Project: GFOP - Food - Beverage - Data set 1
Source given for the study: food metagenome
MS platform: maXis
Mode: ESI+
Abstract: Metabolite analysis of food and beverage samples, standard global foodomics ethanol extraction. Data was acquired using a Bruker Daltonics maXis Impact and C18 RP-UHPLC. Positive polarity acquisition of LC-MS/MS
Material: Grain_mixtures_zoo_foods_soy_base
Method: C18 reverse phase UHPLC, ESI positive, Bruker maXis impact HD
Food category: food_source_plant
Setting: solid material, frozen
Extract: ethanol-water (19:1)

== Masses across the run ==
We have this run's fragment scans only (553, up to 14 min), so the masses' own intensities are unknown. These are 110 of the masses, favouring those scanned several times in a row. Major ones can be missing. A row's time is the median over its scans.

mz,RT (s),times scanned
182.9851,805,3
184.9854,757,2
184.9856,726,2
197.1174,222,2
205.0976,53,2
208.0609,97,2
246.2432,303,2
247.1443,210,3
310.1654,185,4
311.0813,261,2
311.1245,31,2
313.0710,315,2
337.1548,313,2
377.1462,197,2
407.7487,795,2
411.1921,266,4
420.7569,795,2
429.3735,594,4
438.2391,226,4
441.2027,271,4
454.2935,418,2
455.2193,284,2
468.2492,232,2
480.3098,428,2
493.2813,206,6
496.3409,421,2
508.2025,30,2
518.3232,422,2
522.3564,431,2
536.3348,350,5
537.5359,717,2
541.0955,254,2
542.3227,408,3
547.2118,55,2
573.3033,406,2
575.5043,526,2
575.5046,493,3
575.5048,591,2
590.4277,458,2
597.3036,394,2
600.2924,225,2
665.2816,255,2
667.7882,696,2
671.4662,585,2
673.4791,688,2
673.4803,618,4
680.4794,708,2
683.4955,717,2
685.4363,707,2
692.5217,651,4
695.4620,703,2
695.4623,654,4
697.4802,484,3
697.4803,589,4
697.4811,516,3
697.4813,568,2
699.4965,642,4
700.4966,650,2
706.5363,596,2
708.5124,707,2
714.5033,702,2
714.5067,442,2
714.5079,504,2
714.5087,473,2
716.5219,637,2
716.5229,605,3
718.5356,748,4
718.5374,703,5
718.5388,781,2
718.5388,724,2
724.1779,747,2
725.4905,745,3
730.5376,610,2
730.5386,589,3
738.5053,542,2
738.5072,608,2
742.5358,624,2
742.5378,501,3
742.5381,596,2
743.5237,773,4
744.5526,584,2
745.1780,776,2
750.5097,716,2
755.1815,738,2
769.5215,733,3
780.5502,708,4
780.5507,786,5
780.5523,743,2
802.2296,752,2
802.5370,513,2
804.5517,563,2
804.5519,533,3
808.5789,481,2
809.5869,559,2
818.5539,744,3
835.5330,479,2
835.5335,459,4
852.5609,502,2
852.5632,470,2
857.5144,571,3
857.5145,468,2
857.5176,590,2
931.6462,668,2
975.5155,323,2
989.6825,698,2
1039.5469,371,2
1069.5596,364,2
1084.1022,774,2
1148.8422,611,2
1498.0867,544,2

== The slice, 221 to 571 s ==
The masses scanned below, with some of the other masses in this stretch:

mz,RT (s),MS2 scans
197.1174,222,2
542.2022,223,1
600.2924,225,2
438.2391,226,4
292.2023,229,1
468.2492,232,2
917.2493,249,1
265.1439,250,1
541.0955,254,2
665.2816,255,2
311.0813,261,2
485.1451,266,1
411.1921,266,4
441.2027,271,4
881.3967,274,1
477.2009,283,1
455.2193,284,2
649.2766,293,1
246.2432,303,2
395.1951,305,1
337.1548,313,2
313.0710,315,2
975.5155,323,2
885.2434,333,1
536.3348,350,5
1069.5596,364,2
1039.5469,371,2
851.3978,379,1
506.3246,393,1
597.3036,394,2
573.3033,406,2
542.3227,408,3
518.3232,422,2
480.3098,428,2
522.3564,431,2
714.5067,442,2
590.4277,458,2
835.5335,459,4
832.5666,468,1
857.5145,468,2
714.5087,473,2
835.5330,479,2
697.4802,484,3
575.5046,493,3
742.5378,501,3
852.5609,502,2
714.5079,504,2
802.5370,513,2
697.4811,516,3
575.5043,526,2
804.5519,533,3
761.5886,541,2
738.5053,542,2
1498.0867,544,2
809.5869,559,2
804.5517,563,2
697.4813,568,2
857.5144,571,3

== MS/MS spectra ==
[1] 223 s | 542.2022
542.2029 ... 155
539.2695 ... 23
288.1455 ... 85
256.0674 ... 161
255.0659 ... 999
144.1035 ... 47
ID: Ion formula C28H32NO10+; adduct and structure open. (p = 0.99). Class: Isoflavonoids.
Assigned peaks: 542.2029: C28H32NO10+ (precursor); 288.1455: C13H22NO6+; 255.0659: C15H11O4+

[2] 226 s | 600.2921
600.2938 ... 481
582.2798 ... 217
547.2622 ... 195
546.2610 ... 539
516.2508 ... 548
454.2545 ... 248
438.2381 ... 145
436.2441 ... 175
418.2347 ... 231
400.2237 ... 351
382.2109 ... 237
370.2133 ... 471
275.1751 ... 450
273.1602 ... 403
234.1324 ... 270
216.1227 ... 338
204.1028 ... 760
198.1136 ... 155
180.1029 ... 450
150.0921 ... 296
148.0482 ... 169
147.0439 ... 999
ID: C31H42N3O9+; most likely C31H41N3O9 as [M+H]+. No structure assigned. (p = 0.93).
Assigned peaks: 600.2938: C31H42N3O9+ (precursor); 582.2798: C31H40N3O8+ loss of H2O; 546.2610: C31H36N3O6+ loss of 3 H2O; 516.2508: C30H34N3O5+; 454.2545: C22H36N3O7+; 438.2381: C25H32N3O4+; 436.2441: C22H34N3O6+; 418.2347: C22H32N3O5+; 400.2237: C22H30N3O4+; 382.2109: C19H30N2O6+•; 370.2133: C21H28N3O3+; 275.1751: C16H23N2O2+; 273.1602: C16H21N2O2+; 216.1227: C10H18NO4+; 204.1028: C12H14NO2+; 198.1136: C10H16NO3+; 180.1029: C10H14NO2+; 150.0921: C9H12NO+; 147.0439: C9H7O2+
Ranked candidates for C31H41N3O9 [M+H]+: 0.14 O=C(C=Cc1ccc(O)cc1)NCCCN(CCCCNCC(=O)C(O)C(O)C(O)CO)C(=O)C=Cc1ccc(O)cc1 (in silico); 0.86 not listed

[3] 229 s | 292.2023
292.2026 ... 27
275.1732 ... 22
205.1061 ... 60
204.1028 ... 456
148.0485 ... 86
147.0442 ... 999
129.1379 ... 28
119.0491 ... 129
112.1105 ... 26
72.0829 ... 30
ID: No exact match. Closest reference: a known compound, NCCCCNCCCNC(=O)C=Cc1ccccc1 ([M+H]+ 276.2070), shifted by +15.9949 (+O). So [M+H]+ of C16H25N3O2. The link is tentative.
Assigned peaks: 292.2026: C16H26N3O2+ (precursor); 204.1028: C12H14NO2+ loss of C4H12N2; 147.0442: C9H7O2+; 119.0491: C8H7O+

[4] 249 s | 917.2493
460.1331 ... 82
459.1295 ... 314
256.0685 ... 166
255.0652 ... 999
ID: Ion formula C46H45O20+; adduct and structure open. (p = 0.95).
Assigned peaks: 459.1295: C23H23O10+; 255.0652: C15H11O4+

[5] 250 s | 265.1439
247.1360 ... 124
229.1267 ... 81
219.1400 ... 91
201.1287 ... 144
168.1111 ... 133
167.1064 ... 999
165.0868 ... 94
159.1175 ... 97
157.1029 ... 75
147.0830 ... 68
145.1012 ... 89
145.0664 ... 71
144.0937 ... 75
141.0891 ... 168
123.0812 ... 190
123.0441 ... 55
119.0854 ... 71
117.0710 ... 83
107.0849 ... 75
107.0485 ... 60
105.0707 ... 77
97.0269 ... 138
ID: C15H21O4+; most likely C15H20O4 as [M+H]+. No structure assigned. (p = 0.93).
Assigned peaks: 167.1064: C10H15O2+ loss of C5H6O2; 159.1175: C12H15+; 145.1012: C11H13+; 123.0812: C8H11O+; 123.0441: C7H7O2+; 119.0854: C9H11+; 117.0710: C9H9+; 107.0849: C8H11+; 107.0485: C7H7O+; 105.0707: C8H9+

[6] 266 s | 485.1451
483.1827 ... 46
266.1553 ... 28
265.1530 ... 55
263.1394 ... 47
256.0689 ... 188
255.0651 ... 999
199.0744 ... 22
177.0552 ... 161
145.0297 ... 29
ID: C25H25O10+; most likely C25H24O10 as [M+H]+. No structure assigned. (p = 0.82). Class: Isoflavonoids.
Assigned peaks: 255.0651: C15H11O4+; 177.0552: C10H9O3+
Ranked candidates for C25H24O10 [M+H]+: 0.21 CC=CC(=O)OCC1OC(Oc2ccc3c(=O)c(-c4ccc(O)cc4)coc3c2)C(O)C(O)C1O (in silico); 0.79 not listed

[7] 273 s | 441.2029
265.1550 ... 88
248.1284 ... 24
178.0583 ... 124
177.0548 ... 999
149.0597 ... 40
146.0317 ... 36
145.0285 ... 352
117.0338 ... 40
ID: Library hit: Diferuloyl putrescine; C24H28N2O6; [M+H]+; COc1cc(C=CC(=O)NCCCCNC(=O)C=Cc2ccc(O)c(OC)c2)ccc1O.
Assigned peaks: 265.1550: C14H21N2O3+; 248.1284: C14H18NO3+; 177.0548: C10H9O3+ feruloyl acylium; 149.0597: C9H9O2+; 145.0285: C9H5O2+; 117.0338: C8H5O+

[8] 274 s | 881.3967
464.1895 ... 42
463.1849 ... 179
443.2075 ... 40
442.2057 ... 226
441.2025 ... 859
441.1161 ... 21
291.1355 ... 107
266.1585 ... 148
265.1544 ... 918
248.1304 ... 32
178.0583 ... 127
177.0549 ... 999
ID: Comes out with scan 7, and the two masses fit one molecule, C24H28N2O6, as [M+H]+ there and [2M+H]+ here. That would make the ion C48H57N4O12+.
Assigned peaks: 441.2025: C24H29N2O6+; 291.1355: C15H19N2O4+; 265.1544: C14H21N2O3+; 177.0549: C10H9O3+

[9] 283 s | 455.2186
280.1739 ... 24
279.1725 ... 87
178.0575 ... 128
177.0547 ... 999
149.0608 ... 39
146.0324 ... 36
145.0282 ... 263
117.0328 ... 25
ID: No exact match. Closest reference: Diferuloyl putrescine, COc1cc(C=CC(=O)NCCCCNC(=O)C=Cc2ccc(O)c(OC)c2)ccc1O ([M+H]+ 441.2020), shifted by +14.0157 (+CH2). Likely C25H30N2O6, observed as [M+H]+. Likely change: one more CH2 (methylated form or homolog). The scaffold is a hypothesis.
Assigned peaks: 177.0547: C10H9O3+; 149.0608: C9H9O2+; 145.0282: C9H5O2+; 117.0328: C8H5O+

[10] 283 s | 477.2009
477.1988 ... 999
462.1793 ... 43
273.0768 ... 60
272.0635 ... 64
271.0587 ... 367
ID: Comes out with scan 9, and the two masses fit one molecule, C25H30N2O6, as [M+H]+ there and [M+Na]+ here. That would make the ion C25H30N2NaO6+.
Assigned peaks: 477.1988: C25H30N2NaO6+ (precursor); 273.0768: C15H13O5+; 271.0587: C13H12NaO5+

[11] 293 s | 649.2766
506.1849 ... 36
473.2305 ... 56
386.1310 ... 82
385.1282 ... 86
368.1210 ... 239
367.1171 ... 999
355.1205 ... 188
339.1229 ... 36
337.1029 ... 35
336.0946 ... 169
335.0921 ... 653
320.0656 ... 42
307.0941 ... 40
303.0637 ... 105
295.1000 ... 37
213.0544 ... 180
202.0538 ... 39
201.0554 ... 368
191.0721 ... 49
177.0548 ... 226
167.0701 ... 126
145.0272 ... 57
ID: C35H41N2O10+; most likely C35H40N2O10 as [M+H]+. No structure assigned. (p = 0.84).
Assigned peaks: 385.1282: C21H21O7+; 367.1171: C21H19O6+; 355.1205: C23H17NO3+•; 335.0921: C20H15O5+; 307.0941: C14H15N2O6+; 213.0544: C13H9O3+; 201.0554: C12H9O3+; 177.0548: C10H9O3+; 167.0701: C9H11O3+
Ranked candidates for C35H40N2O10 [M+H]+: 0.10 COc1cc(C=CC(=O)NCCCCNC(=O)C=Cc2cc(OC)c3c(c2)C(CO)C(c2cc(OC)c(O)c(OC)c2)O3)ccc1O (in silico); 0.90 not listed

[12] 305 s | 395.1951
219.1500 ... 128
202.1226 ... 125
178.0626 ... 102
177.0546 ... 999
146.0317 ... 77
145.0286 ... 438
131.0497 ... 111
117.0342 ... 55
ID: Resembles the [M+H]+ spectrum of Diferuloyl putrescine (COc1cc(C=CC(=O)NCCCCNC(=O)C=Cc2ccc(O)c(OC)c2)ccc1O, m/z 441.2020); the precursor differs by -CH2O2. Formula C23H26N2O4, [M+H]+. The formula is firmer than the structure.
Assigned peaks: 219.1500: C13H19N2O+; 202.1226: C13H16NO+; 178.0626: C10H10O3+•; 177.0546: C10H9O3+; 145.0286: C9H5O2+; 131.0497: C9H7O+; 117.0342: C8H5O+

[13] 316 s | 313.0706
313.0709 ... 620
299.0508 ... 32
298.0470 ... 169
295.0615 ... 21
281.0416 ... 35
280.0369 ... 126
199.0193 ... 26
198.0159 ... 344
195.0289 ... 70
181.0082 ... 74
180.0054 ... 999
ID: C17H13O6+; most likely C17H12O6 as [M+H]+. No structure assigned. (p = 1.00).
Assigned peaks: 313.0709: C17H13O6+ (precursor); 298.0470: C16H10O6+•; 198.0159: C8H6O6+•; 195.0289: C9H7O5+
Ranked candidates for C17H12O6 [M+H]+: 0.49 Betavulgarin, COc1c2c(cc3occ(-c4ccccc4O)c(=O)c13)OCO2; 0.51 not listed

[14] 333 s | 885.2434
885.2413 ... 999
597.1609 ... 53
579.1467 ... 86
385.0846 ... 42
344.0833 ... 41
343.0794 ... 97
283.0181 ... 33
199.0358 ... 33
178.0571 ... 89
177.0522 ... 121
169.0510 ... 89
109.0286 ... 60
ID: COc1cc(C=CC(=O)OCC2OC(COC(C)=O)(OC3OC(COC(C)=O)C(OC(C)=O)C(O)C3OC(C)=O)C(OC(=O)C=Cc3ccc(O)c(OC)c3)C2O)ccc1O or a close isomer (C40H46O21, [M+Na]+). (p = 0.90). Class: Carboxylic acids and derivatives.
Assigned peaks: 885.2413: C40H46NaO21+ (precursor); 579.1467: C28H28NaO12+; 343.0794: C16H16NaO7+; 199.0358: C10H8NaO3+; 177.0522: C8H10NaO3+; 109.0286: C6H5O2+
Ranked candidates for C40H46O21 [M+Na]+: 0.32 COc1cc(C=CC(=O)OCC2OC(COC(C)=O)(OC3OC(COC(C)=O)C(OC(C)=O)C(O)C3OC(C)=O)C(OC(=O)C=Cc3ccc(O)c(OC)c3)C2O)ccc1O; 0.13 COc1cc(C=CC(=O)OCC2OC(COC(C)=O)(OC3OC(COC(C)=O)C(O)C(OC(C)=O)C3OC(C)=O)C(OC(=O)C=Cc3ccc(O)c(OC)c3)C2O)ccc1O; 0.09 COc1cc(C=CC(=O)OCC2OC(COC(C)=O)(OC3OC(COC(C)=O)C(OC(C)=O)C(OC(C)=O)C3O)C(OC(=O)C=Cc3ccc(O)c(OC)c3)C2O)ccc1O; 0.03 COc1cc(C=CC(=O)OCC2OC(CO)(OC3OC(COC(C)=O)C(OC(C)=O)C(OC(C)=O)C3OC(C)=O)C(OC(=O)C=Cc3ccc(O)c(OC)c3)C2O)ccc1O; 0.43 not listed

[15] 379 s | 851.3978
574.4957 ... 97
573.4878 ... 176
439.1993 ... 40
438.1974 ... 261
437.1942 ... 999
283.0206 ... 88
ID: Ion formula probably C48H60NaO12+. (p = 0.73).
Assigned peaks: 283.0206: C13H8NaO6+

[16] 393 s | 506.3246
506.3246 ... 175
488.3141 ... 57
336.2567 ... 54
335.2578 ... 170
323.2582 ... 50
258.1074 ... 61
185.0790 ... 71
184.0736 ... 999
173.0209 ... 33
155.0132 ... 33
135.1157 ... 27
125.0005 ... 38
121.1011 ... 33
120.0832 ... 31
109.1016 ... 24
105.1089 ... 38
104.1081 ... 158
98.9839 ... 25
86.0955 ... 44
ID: Level 3: LPC 17:2 | C25H48NO7P | [M+H]+.
Assigned peaks: 506.3246: C25H49NO7P+ (precursor); 488.3141: C25H47NO6P+ loss of H2O; 335.2578: C21H35O3+; 323.2582: C20H35O3+; 184.0736: C5H15NO4P+

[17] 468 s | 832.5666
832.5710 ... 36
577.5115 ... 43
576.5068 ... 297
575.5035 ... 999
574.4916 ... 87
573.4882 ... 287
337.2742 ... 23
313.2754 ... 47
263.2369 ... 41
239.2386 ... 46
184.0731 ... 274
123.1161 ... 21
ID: Ion formula probably C44H83NO11P+. (p = 0.60).
Assigned peaks: 832.5710: C44H83NO11P+ (precursor); 575.5035: C37H67O4+; 573.4882: C37H65O4+; 313.2754: C19H37O3+; 263.2369: C18H31O+; 184.0731: C5H15NO4P+

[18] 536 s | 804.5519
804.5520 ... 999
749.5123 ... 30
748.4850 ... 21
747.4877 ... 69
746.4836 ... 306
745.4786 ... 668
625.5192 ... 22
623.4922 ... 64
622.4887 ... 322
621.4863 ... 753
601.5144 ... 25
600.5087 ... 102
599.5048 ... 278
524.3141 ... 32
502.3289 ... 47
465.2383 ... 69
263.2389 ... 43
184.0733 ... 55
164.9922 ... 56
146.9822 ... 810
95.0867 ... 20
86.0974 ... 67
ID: C44H80NNaO8P+; most likely C44H80NO8P as [M+Na]+. No structure assigned. (p = 0.81). Class: Glycerophospholipids.
Assigned peaks: 804.5520: C44H80NNaO8P+ (precursor); 745.4786: C41H71NaO8P+ loss of C3H9N; 599.5048: C39H67O4+; 164.9922: C2H7NaO5P+; 146.9822: C2H5NaO4P+; 86.0974: C5H12N+

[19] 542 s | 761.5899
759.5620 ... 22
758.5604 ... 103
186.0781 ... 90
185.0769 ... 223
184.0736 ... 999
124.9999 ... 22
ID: Probably PC 34:1, C42H82NO8P, as [M+H]+. The selected precursor is its M+1 isotope peak. (p = 0.87)

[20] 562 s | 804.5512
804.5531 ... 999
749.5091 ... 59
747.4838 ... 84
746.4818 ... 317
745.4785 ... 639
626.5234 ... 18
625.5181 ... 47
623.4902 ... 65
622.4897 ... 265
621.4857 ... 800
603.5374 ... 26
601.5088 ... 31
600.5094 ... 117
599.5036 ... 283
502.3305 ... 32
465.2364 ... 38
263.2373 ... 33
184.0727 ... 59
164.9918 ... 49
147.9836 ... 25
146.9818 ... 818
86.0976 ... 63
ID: C44H80NNaO8P+; most likely C44H80NO8P as [M+Na]+. No structure assigned. (p = 0.81). Class: Glycerophospholipids.
Assigned peaks: 804.5531: C44H80NNaO8P+ (precursor); 745.4785: C41H71NaO8P+ loss of C3H9N; 164.9918: C2H7NaO5P+; 146.9818: C2H5NaO4P+

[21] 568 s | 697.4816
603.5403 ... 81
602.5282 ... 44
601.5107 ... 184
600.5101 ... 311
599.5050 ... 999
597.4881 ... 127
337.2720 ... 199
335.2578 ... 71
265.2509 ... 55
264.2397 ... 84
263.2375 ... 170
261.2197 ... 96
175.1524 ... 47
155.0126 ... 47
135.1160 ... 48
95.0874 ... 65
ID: A weak lead: PA 36:4, C39H69O8P, [M+H]+. (p = 0.51).
Assigned peaks: 599.5050: C39H67O4+ loss of H3PO4; 597.4881: C39H65O4+; 335.2578: C21H35O3+; 263.2375: C18H31O+; 135.1160: C10H15+

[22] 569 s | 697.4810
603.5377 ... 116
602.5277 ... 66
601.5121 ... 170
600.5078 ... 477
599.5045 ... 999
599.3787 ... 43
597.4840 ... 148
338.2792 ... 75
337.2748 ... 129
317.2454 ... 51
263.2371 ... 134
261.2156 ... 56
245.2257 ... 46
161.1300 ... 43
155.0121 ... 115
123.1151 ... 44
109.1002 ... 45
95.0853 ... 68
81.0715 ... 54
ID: A weak lead: PA 36:4, C39H69O8P, [M+H]+. A better scan would help confirm this. (p = 0.56).
Assigned peaks: 599.5045: C39H67O4+ loss of H3PO4; 337.2748: C21H37O3+; 263.2371: C18H31O+; 245.2257: C18H29+; 95.0853: C7H11+

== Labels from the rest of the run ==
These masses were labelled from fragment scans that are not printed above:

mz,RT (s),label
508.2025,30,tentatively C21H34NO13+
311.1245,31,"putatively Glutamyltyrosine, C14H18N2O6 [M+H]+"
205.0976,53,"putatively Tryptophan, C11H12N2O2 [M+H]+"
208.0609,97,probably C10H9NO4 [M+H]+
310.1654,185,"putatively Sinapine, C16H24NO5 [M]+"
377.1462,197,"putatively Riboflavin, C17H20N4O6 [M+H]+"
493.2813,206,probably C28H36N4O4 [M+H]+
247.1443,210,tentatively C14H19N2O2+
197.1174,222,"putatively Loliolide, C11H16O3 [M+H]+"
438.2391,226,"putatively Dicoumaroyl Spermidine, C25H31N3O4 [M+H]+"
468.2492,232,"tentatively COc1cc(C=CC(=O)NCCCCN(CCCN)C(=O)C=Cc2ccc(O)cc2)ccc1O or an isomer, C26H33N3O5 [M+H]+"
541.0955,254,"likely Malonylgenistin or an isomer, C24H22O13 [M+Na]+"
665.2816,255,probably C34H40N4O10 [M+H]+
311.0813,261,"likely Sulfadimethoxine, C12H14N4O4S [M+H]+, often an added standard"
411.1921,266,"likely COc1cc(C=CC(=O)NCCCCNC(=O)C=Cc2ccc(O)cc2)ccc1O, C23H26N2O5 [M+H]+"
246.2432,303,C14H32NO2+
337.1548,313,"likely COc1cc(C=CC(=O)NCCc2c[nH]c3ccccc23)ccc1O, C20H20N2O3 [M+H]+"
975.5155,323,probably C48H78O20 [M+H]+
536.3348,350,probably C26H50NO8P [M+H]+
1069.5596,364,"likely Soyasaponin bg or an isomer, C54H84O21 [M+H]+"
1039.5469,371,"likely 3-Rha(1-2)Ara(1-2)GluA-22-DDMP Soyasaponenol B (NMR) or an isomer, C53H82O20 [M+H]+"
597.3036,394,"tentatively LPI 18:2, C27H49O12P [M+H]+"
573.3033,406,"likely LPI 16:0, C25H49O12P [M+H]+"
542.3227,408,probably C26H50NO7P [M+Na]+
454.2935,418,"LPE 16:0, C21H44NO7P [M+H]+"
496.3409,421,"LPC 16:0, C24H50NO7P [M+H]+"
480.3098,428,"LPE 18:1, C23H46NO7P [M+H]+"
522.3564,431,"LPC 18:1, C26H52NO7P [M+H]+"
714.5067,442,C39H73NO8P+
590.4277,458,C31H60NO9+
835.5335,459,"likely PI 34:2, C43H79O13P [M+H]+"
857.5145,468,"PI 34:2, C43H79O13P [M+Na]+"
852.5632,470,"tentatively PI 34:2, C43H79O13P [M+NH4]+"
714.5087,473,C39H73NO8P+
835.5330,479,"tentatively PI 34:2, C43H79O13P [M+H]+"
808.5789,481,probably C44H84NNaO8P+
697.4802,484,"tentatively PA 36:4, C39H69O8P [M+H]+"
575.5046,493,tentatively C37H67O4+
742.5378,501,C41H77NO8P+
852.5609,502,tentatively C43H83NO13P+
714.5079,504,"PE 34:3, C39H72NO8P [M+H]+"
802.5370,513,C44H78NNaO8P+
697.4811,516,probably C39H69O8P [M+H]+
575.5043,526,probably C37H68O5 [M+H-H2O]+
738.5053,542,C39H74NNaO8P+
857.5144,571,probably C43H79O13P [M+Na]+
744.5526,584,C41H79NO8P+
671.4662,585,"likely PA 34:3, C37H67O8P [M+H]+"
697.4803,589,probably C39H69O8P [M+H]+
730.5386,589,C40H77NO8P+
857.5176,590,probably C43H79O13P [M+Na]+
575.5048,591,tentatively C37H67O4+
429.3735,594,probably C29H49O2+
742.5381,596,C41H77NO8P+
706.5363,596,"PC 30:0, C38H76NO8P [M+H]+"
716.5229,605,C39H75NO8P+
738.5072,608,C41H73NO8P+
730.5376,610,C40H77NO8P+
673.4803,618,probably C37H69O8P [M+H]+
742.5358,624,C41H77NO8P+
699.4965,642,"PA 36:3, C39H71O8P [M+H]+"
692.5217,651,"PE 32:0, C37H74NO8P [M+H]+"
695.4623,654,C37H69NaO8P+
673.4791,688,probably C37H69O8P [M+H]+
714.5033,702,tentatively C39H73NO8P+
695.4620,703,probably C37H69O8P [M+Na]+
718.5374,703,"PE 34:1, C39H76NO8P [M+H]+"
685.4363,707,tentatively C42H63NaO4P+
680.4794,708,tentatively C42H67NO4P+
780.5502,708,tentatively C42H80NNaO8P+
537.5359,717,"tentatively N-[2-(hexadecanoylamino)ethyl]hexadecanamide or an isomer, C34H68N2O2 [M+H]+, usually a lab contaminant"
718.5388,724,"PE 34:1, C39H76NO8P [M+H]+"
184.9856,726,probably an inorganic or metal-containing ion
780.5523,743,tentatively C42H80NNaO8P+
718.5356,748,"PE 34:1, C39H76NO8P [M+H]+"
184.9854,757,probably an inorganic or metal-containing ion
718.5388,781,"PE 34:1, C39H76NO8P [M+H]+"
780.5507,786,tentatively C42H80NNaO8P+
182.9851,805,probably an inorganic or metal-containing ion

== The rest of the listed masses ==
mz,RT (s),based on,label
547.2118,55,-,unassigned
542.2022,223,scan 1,C28H32NO10+
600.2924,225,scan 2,probably C31H41N3O9 [M+H]+
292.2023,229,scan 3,probably C16H25N3O2 [M+H]+
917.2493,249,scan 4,C46H45O20+
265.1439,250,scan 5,probably C15H20O4 [M+H]+
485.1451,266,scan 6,probably C25H24O10 [M+H]+
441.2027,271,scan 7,"putatively Diferuloyl putrescine, C24H28N2O6 [M+H]+"
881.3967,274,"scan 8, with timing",probably [2M+H]+ of the molecule that gives 441.2027 (putatively Diferuloyl putrescine)
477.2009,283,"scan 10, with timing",probably [M+Na]+ of the molecule that gives 455.2193 (C25H30N2O6)
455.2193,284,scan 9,probably C25H30N2O6 [M+H]+
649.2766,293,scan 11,probably C35H40N2O10 [M+H]+
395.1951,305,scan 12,probably C23H26N2O4 [M+H]+
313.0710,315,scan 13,probably C17H12O6 [M+H]+
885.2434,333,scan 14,"COc1cc(C=CC(=O)OCC2OC(COC(C)=O)(OC3OC(COC(C)=O)C(OC(C)=O)C(O)C3OC(C)=O)C(OC(=O)C=Cc3ccc(O)c(OC)c3)C2O)ccc1O or an isomer, C40H46O21 [M+Na]+"
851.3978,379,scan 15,tentatively C48H60NaO12+
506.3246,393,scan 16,"LPC 17:2, C25H48NO7P [M+H]+"
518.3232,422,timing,probably [M+Na]+ of the molecule that gives 496.3409 (LPC 16:0)
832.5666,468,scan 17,tentatively C44H83NO11P+
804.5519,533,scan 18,probably C44H80NO8P [M+Na]+
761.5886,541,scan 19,perhaps an isotope peak of C42H83NO8P+
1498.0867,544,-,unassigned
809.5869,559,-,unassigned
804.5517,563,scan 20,probably C44H80NO8P [M+Na]+
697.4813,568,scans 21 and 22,"tentatively PA 36:4, C39H69O8P [M+H]+"
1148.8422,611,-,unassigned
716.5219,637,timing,probably [M+NH4]+ of the molecule that gives 699.4965 (PA 36:3)
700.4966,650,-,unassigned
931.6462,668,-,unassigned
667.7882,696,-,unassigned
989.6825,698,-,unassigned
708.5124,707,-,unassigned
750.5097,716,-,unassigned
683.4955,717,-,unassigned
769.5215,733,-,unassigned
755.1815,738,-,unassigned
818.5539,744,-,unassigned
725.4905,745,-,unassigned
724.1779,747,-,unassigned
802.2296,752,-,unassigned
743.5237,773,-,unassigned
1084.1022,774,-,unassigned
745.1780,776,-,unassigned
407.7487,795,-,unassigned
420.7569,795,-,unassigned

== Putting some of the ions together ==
- At 271 s, 2 masses probably come from one molecule, putatively Diferuloyl putrescine (C24H28N2O6): 441.2027 [M+H]+ and 881.3967 [2M+H]+.
- At 284 s, 2 masses probably come from one molecule, C25H30N2O6: 455.2193 [M+H]+ and 477.2009 [M+Na]+.
- At 421 s, 2 masses probably come from one molecule, LPC 16:0 (C24H50NO7P): 496.3409 [M+H]+ and 518.3232 [M+Na]+.
- At 642 s, 2 masses probably come from one molecule, PA 36:3 (C39H71O8P): 699.4965 [M+H]+ and 716.5219 [M+NH4]+.